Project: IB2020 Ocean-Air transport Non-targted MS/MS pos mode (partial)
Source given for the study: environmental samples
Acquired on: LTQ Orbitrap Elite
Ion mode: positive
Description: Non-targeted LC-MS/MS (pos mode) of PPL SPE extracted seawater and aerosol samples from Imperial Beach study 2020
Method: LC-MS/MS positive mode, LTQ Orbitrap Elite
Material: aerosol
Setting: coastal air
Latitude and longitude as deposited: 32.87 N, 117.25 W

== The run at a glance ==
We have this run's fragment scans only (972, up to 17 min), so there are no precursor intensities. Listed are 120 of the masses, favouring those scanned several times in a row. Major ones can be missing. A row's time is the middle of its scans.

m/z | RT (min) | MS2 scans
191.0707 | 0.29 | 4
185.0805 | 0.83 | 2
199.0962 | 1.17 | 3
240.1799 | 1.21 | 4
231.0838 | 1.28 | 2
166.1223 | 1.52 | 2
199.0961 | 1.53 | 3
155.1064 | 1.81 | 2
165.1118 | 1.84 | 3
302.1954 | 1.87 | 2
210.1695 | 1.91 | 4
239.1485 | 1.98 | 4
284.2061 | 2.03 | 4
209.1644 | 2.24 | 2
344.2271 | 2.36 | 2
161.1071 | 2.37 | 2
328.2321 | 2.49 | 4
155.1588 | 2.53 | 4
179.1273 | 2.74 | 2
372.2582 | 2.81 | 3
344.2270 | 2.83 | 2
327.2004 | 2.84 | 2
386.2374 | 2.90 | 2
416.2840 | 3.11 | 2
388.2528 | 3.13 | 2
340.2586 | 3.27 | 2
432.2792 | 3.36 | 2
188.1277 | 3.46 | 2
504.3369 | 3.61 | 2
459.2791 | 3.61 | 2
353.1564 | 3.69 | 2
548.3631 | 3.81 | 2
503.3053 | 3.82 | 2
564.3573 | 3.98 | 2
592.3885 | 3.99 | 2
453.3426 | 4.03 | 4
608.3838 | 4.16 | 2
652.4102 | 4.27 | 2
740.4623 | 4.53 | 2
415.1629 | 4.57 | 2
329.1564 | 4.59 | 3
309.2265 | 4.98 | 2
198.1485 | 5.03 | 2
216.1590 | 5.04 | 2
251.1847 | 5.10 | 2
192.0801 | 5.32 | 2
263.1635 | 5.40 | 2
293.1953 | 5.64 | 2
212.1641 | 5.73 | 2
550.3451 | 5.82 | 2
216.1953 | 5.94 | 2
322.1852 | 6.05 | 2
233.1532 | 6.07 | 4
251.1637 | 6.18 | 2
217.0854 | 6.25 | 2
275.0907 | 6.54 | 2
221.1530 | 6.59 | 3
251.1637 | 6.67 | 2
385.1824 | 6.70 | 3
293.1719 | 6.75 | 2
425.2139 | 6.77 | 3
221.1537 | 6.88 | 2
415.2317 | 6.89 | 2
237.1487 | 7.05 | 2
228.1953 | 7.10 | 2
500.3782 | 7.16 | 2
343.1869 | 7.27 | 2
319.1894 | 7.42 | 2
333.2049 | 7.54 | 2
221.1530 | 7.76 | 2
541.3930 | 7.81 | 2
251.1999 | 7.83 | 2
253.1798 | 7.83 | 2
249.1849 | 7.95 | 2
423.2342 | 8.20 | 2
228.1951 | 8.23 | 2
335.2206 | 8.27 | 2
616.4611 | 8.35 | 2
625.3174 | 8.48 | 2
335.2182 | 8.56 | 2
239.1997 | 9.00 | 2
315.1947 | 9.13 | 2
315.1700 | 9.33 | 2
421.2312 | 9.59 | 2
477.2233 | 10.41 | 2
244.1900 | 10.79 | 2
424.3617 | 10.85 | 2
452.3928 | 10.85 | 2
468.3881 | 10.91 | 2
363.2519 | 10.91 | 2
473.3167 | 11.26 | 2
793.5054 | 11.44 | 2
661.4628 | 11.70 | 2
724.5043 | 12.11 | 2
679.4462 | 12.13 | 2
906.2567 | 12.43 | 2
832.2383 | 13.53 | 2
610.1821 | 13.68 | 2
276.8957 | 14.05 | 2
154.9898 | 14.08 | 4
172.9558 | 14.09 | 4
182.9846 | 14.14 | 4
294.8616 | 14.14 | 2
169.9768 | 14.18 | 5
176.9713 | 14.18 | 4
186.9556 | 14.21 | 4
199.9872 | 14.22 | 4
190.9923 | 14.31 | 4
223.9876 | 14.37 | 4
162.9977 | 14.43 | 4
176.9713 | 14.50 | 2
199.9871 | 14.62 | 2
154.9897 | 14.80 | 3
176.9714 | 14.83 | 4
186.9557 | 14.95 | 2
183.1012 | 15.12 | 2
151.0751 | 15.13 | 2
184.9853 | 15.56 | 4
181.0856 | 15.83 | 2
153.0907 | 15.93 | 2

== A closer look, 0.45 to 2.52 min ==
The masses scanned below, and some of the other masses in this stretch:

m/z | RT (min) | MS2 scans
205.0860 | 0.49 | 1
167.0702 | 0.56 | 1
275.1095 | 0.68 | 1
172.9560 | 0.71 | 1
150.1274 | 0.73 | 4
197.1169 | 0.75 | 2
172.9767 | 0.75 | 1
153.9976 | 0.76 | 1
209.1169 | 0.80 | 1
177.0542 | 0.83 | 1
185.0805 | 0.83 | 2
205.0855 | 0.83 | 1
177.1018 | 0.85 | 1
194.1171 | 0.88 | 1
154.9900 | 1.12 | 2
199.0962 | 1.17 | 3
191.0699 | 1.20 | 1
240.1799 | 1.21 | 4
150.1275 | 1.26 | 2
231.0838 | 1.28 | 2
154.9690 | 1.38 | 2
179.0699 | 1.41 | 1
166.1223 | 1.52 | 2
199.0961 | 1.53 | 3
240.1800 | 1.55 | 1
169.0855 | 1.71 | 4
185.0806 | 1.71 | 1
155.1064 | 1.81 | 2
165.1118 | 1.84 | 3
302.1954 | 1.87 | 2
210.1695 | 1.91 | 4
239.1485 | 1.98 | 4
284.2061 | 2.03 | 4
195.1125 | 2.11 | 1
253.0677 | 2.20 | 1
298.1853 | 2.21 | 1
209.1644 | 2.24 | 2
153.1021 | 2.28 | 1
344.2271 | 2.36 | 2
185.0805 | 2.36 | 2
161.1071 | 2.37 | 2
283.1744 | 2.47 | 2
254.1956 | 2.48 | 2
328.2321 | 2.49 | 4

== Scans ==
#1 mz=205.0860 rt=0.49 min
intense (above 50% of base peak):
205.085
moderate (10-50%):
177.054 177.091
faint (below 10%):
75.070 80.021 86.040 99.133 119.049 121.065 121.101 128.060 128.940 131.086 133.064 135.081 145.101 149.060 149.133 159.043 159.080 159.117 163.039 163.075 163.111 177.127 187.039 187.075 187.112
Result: Ion formula C12H13O3+; adduct and structure open. Estimated probability 0.98.
Peaks: 119.049: C8H7O+ (loss of C4H6O2); 121.065: C8H9O+ (loss of C4H4O2); 121.101: C9H13+ (loss of C3O3); 131.086: C10H11+ (loss of C2H2O3); 133.064: C9H9O+ (loss of C3H4O2); 135.081: C9H11O+ (loss of C3H2O2); 149.060: C9H9O2+ (loss of C3H4O); 159.043: C10H7O2+ (loss of C2H6O); 159.080: C11H11O+ (loss of CH2O2); 163.039: C9H7O3+ (loss of C3H6); 163.075: C10H11O2+ (loss of C2H2O); 177.054: C10H9O3+ (loss of C2H4); 177.091: C11H13O2+ (loss of CO); 187.075: C12H11O2+ (loss of H2O); 205.085: C12H13O3+ precursor

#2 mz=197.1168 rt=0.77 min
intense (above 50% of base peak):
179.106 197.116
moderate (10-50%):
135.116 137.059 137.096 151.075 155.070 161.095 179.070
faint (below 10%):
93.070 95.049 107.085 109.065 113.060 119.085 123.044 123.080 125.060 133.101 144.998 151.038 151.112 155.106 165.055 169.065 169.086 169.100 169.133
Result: Ion formula C11H17O3+; adduct and structure open. Estimated probability 1.00.
Peaks: 93.070: C7H9+ (loss of C4H8O3); 95.049: C6H7O+ (loss of C5H10O2); 107.085: C8H11+ (loss of C3H6O3); 109.065: C7H9O+ (loss of C4H8O2); 113.060: C6H9O2+ (loss of C5H8O); 119.085: C9H11+ (loss of C2H6O3); 123.044: C7H7O2+ (loss of C4H10O); 123.080: C8H11O+ (loss of C3H6O2); 125.060: C7H9O2+ (loss of C4H8O); 133.101: C10H13+ (loss of CH2O2 + H2O); 135.116: C10H15+ (loss of CH2O3); 137.059: C8H9O2+ (loss of C3H8O); 137.096: C9H13O+ (loss of C2H4O2); 151.075: C9H11O2+ (loss of C2H6O); 151.112: C10H15O+ (loss of CH2O2); 155.070: C8H11O3+ (loss of C3H6); 155.106: C9H15O2+ (loss of C2H2O); 161.095: C11H13O+ (loss of 2 H2O); 169.086: C9H13O3+ (loss of C2H4); 179.106: C11H15O2+ (loss of H2O); 197.116: C11H17O3+ precursor

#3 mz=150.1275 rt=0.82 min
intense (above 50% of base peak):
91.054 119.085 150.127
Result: Ion formula C10H16N+; adduct and structure open. Estimated probability 1.00. Class: Benzene and substituted derivatives.
Peaks: 91.054: C7H7+ (loss of C3H9N); 119.085: C9H11+ (loss of CH5N); 150.127: C10H16N+ precursor

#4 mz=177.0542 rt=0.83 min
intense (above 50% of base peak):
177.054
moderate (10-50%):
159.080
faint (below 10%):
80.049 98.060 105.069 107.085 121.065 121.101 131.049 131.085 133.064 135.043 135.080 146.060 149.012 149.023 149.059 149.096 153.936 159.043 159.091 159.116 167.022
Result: Ion formula probably C10H9O3+. May be an in-source fragment.

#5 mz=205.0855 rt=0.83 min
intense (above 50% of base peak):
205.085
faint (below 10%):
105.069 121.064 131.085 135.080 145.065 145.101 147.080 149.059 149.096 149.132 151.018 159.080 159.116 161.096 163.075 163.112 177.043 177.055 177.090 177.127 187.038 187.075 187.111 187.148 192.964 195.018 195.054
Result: Ion formula C12H13O3+; adduct and structure open. Estimated probability 0.98.
Peaks: 105.069: C8H9+ (loss of C4H4O3); 121.064: C8H9O+ (loss of C4H4O2); 131.085: C10H11+ (loss of C2H2O3); 135.080: C9H11O+ (loss of C3H2O2); 145.065: C10H9O+ (loss of C2H4O2); 147.080: C10H11O+ (loss of C2H2O2); 149.059: C9H9O2+ (loss of C3H4O); 149.096: C10H13O+ (loss of C2O2); 159.080: C11H11O+ (loss of CH2O2); 161.096: C11H13O+ (loss of CO2); 163.075: C10H11O2+ (loss of C2H2O); 177.055: C10H9O3+ (loss of C2H4); 177.090: C11H13O2+ (loss of CO); 187.075: C12H11O2+ (loss of H2O); 205.085: C12H13O3+ precursor

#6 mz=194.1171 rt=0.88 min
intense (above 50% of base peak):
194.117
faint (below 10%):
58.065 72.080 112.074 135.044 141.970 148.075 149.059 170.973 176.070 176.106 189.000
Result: Ion formula C11H16NO2+; adduct and structure open. Estimated probability 0.97.
Peaks: 58.065: C3H8N+ (loss of C8H8O2); 72.080: C4H10N+ (loss of C7H6O2); 112.074: C6H10NO+ (loss of C5H6O); 135.044: C8H7O2+ (loss of C3H9N); 148.075: C9H10NO+ (loss of C2H6O); 149.059: C9H9O2+ (loss of C2H7N); 176.106: C11H14NO+ (loss of H2O); 194.117: C11H16NO2+ precursor

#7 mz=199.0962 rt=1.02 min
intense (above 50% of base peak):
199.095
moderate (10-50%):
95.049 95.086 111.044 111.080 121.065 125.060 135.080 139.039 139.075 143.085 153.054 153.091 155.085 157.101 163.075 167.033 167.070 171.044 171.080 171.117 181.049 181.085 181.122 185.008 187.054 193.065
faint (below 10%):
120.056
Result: Ion formula C10H15O4+; adduct and structure open. Estimated probability 0.99.
Peaks: 95.049: C6H7O+ (loss of C4H8O3); 95.086: C7H11+ (loss of C3H4O4); 111.044: C6H7O2+ (loss of C4H8O2); 111.080: C7H11O+ (loss of C3H4O3); 120.056: C8H8O+•; 121.065: C8H9O+ (loss of C2H6O3); 125.060: C7H9O2+ (loss of C3H6O2); 135.080: C9H11O+ (loss of CH2O2 + H2O); 139.039: C7H7O3+ (loss of C3H8O); 139.075: C8H11O2+ (loss of C2H4O2); 153.054: C8H9O3+ (loss of C2H6O); 153.091: C9H13O2+ (loss of CH2O2); 163.075: C10H11O2+ (loss of 2 H2O); 167.070: C9H11O3+ (loss of CH4O); 181.085: C10H13O3+ (loss of H2O); 199.095: C10H15O4+ precursor

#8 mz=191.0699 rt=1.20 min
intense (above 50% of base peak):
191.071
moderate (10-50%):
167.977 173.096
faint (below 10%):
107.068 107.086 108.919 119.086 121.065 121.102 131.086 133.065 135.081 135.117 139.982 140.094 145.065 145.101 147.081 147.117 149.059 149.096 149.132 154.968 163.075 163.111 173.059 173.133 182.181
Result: Ion formula probably C11H11O3+. May be an in-source fragment.

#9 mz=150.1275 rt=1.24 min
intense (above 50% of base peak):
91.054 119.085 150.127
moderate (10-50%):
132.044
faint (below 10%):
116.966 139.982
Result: Ion formula C10H16N+; adduct and structure open. Estimated probability 1.00. Class: Benzene and substituted derivatives.
Peaks: 91.054: C7H7+ (loss of C3H9N); 119.085: C9H11+ (loss of CH5N); 150.127: C10H16N+ precursor

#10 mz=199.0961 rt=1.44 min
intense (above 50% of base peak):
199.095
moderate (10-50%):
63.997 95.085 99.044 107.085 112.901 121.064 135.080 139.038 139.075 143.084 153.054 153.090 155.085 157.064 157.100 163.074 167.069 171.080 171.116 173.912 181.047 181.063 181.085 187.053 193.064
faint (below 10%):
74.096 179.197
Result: Ion formula C10H15O4+; adduct and structure open. Estimated probability 1.00.
Peaks: 95.085: C7H11+ (loss of C3H4O4); 99.044: C5H7O2+ (loss of C5H8O2); 107.085: C8H11+ (loss of C2H4O4); 121.064: C8H9O+ (loss of C2H6O3); 135.080: C9H11O+ (loss of CH2O2 + H2O); 139.038: C7H7O3+ (loss of C3H8O); 139.075: C8H11O2+ (loss of C2H4O2); 153.054: C8H9O3+ (loss of C2H6O); 153.090: C9H13O2+ (loss of CH2O2); 163.074: C10H11O2+ (loss of 2 H2O); 167.069: C9H11O3+ (loss of CH4O); 181.085: C10H13O3+ (loss of H2O); 199.095: C10H15O4+ precursor

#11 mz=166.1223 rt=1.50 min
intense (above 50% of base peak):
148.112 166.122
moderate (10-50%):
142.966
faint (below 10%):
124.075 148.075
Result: Ion formula C10H16NO+; adduct and structure open. Estimated probability 1.00. Class: Benzene and substituted derivatives.
Peaks: 148.112: C10H14N+ (loss of H2O); 166.122: C10H16NO+ precursor

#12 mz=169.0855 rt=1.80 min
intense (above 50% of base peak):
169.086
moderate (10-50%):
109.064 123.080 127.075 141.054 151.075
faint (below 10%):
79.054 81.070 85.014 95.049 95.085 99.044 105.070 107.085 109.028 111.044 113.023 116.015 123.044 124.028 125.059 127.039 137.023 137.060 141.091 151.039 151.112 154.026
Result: Likely formula C9H12O3 ([M+H]+, ion C9H13O3+). Estimated probability 0.81.
Chance of each structure for C9H12O3 [M+H]+: 3-methyl-2-(3-oxobutyl)-2H-furan-5-one, CC(=O)CCC1OC(=O)C=C1C 0.11; 3,5-dimethyl-5-(2-oxopropyl)furan-2-one, CC(=O)CC1(C)C=C(C)C(=O)O1 0.04; 8-oxaspiro[4.5]decane-7,9-dione, O=C1CC2(CCCC2)CC(=O)O1 0.03; something else 0.82
Peaks: 79.054: C6H7+ (loss of C3H6O3); 81.070: C6H9+ (loss of C3H4O3); 95.049: C6H7O+ (loss of C3H6O2); 95.085: C7H11+ (loss of C2H2O3); 99.044: C5H7O2+ (loss of C4H6O); 105.070: C8H9+ (loss of CH2O2 + H2O); 107.085: C8H11+ (loss of CH2O3); 109.028: C6H5O2+ (loss of C3H8O); 109.064: C7H9O+ (loss of C2H4O2); 111.044: C6H7O2+ (loss of C3H6O); 113.023: C5H5O3+ (loss of C4H8); 123.044: C7H7O2+ (loss of C2H6O); 123.080: C8H11O+ (loss of CH2O2); 125.059: C7H9O2+ (loss of C2H4O); 127.039: C6H7O3+ (loss of C3H6); 127.075: C7H11O2+ (loss of C2H2O); 137.060: C8H9O2+ (loss of CH4O); 141.054: C7H9O3+ (loss of C2H4); 141.091: C8H13O2+ (loss of CO); 151.075: C9H11O2+ (loss of H2O); 169.086: C9H13O3+ precursor

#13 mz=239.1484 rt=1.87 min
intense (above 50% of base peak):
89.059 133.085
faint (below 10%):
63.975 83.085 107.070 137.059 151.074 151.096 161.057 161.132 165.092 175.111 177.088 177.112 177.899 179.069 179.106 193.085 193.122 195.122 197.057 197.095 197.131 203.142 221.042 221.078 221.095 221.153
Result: Ion formula C10H23O6+; adduct and structure open. Estimated probability 1.00. Class: Organooxygen compounds. May be an in-source fragment.
Peaks: 89.059: C4H9O2+ (loss of C6H14O4); 107.070: C4H11O3+ (loss of C6H12O3); 133.085: C6H13O3+ (loss of C4H10O3); 137.059: C8H9O2+; 151.096: C6H15O4+ (loss of C4H8O2); 177.112: C8H17O4+ (loss of C2H6O2); 195.122: C8H19O5+ (loss of C2H4O)

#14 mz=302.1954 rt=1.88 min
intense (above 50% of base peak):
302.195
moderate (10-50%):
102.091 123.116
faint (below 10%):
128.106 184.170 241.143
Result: Likely formula C15H27NO5 ([M+H]+, ion C15H28NO5+). Estimated probability 0.98.
Chance of each structure for C15H27NO5 [M+H]+: CC1(C)CC(OC(=O)CCC(=O)O)CC(C)(C)N1CCO 0.62; CC1(C)CC(O)CC(C)(C)N1CCOC(=O)CCC(=O)O 0.05; CCON1C(C)(C)CC(OC(=O)CCC(=O)O)CC1(C)C 0.04; CC(O)N1C(C)(C)CC(OC(=O)CCC(=O)O)CC1(C)C 0.03; something else 0.26
Peaks: 102.091: C5H12NO+; 123.116: C9H15+ (loss of C6H13NO5); 128.106: C7H14NO+ (loss of C8H14O4); 184.170: C11H22NO+ (loss of C4H6O4); 302.195: C15H28NO5+ precursor

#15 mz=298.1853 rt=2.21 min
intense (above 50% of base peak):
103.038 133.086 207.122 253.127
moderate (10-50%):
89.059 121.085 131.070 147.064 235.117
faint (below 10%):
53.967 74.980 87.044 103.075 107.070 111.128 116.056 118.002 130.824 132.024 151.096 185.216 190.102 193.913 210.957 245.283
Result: Likely formula C12H24O7 ([M+NH4]+, ion C12H28NO7+). Estimated probability 0.96.
Chance of each structure for C12H24O7 [M+NH4]+: CCOC(=O)COCCOCCOCCOCCO 0.48; something else 0.52
Peaks: 87.044: C4H7O2+; 89.059: C4H9O2+; 103.038: C4H7O3+; 103.075: C5H11O2+ (loss of C7H17NO5); 107.070: C4H11O3+ (loss of C8H17NO4); 121.085: C5H13O3+ (loss of C7H15NO4); 131.070: C6H11O3+; 133.086: C6H13O3+ (loss of C6H15NO4); 147.064: C6H11O4+; 151.096: C6H15O4+ (loss of C6H13NO3); 207.122: C9H19O5+ (loss of C3H9NO2); 235.117: C10H19O6+; 253.127: C10H21O7+ (loss of C2H7N)

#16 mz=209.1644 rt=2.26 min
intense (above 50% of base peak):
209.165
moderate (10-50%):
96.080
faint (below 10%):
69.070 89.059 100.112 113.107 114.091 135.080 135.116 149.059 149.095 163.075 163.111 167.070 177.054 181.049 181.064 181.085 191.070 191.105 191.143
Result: Ion formula C12H21N2O+; adduct and structure open. Estimated probability 0.99.
Chance of each structure for C12H20N2O [M+H]+: 1-(3,4,5,6-tetrahydro-2H-azepin-7-yl)azepan-2-one, O=C1CCCCCN1C1=NCCCCC1 0.12; something else 0.88
Peaks: 96.080: C6H10N+ (loss of C6H11NO); 113.107: C6H13N2+ (loss of C6H8O); 149.095: C10H13O+ (loss of C2H8N2); 209.165: C12H21N2O+ precursor

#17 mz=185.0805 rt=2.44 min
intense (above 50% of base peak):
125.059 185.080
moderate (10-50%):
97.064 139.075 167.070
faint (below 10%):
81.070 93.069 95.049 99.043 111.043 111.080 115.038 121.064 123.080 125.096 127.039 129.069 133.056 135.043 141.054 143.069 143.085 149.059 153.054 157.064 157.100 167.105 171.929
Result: Ion formula C9H13O4+; adduct and structure open. Estimated probability 1.00.
Peaks: 95.049: C6H7O+ (loss of C3H6O3); 97.064: C6H9O+ (loss of C3H4O3); 111.043: C6H7O2+ (loss of C3H6O2); 111.080: C7H11O+ (loss of C2H2O3); 121.064: C8H9O+ (loss of CH2O2 + H2O); 125.059: C7H9O2+ (loss of C2H4O2); 127.039: C6H7O3+ (loss of C3H6O); 135.043: C8H7O2+; 139.075: C8H11O2+ (loss of CH2O2); 141.054: C7H9O3+ (loss of C2H4O); 149.059: C9H9O2+ (loss of 2 H2O); 153.054: C8H9O3+ (loss of CH4O); 167.070: C9H11O3+ (loss of H2O); 185.080: C9H13O4+ precursor

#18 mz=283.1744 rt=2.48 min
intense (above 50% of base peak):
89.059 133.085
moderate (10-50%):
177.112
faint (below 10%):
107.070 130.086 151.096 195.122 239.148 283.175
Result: Hexaethylene glycol, C12H26O7, [M+H]+, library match (level 2). SMILES O(CCOCCO)CCOCCOCCOCCO. (Organic oxygen compounds > Organooxygen compounds).
Peaks: 89.059: C4H9O2+ (piece *CCOCCO); 133.085: C6H13O3+ (piece *CCOCCOCCO); 151.096: C6H15O4+ (piece *OCCOCCOCCO); 177.112: C8H17O4+ (piece *CCOCCOCCOCCO); 195.122: C8H19O5+ (piece *OCCOCCOCCOCCO); 239.148: C10H23O6+ (loss of C2H4O); 283.175: C12H27O7+ precursor

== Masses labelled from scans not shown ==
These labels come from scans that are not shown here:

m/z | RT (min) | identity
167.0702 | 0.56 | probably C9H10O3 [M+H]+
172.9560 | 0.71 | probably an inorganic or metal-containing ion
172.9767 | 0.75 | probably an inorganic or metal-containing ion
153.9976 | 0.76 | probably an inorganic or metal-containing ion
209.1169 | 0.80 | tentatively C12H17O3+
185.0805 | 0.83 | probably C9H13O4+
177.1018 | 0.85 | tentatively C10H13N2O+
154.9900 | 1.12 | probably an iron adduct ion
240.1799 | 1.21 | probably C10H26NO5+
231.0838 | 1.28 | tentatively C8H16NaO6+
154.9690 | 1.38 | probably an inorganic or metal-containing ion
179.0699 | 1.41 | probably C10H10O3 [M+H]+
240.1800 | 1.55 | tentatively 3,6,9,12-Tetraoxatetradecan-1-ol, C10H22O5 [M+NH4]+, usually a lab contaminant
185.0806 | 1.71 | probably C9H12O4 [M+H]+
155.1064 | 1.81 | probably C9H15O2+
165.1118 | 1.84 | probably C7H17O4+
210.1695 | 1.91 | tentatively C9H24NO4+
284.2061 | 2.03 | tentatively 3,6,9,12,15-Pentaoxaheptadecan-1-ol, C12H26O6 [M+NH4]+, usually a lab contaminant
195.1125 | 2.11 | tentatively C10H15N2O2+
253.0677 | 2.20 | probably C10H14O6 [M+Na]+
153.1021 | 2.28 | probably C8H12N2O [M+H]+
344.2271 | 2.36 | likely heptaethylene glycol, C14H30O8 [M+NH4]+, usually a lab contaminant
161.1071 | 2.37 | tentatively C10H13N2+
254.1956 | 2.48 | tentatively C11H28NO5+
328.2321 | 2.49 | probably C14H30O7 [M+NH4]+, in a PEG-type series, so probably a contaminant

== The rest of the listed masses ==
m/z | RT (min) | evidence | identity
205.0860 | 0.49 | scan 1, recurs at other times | C12H13O3+ (perhaps background, or a peak's tail)
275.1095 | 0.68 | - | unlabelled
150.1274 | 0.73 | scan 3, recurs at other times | C10H16N+ (perhaps background, or a peak's tail)
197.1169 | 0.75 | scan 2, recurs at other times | C11H17O3+ (perhaps background, or a peak's tail)
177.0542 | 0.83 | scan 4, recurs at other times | tentatively C10H9O3+ (perhaps background, or a peak's tail)
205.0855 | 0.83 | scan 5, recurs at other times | C12H13O3+ (perhaps background, or a peak's tail)
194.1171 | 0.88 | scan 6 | C11H16NO2+
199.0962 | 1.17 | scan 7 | C10H15O4+
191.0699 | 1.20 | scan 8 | tentatively C11H11O3+
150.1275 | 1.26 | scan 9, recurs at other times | C10H16N+ (perhaps background, or a peak's tail)
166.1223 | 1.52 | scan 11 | C10H16NO+
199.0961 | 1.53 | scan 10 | C10H15O4+
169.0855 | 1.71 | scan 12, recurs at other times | probably C9H12O3 [M+H]+ (perhaps background, or a peak's tail)
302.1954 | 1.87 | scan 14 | probably C15H27NO5 [M+H]+
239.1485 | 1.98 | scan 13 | C10H23O6+, in a PEG-type series, so probably a contaminant
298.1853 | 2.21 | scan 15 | probably C12H24O7 [M+NH4]+, in a PEG-type series, so probably a contaminant
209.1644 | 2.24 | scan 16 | C12H21N2O+
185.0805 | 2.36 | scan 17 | C9H13O4+
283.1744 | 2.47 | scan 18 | putatively Hexaethylene glycol, C12H26O7 [M+H]+, usually a lab contaminant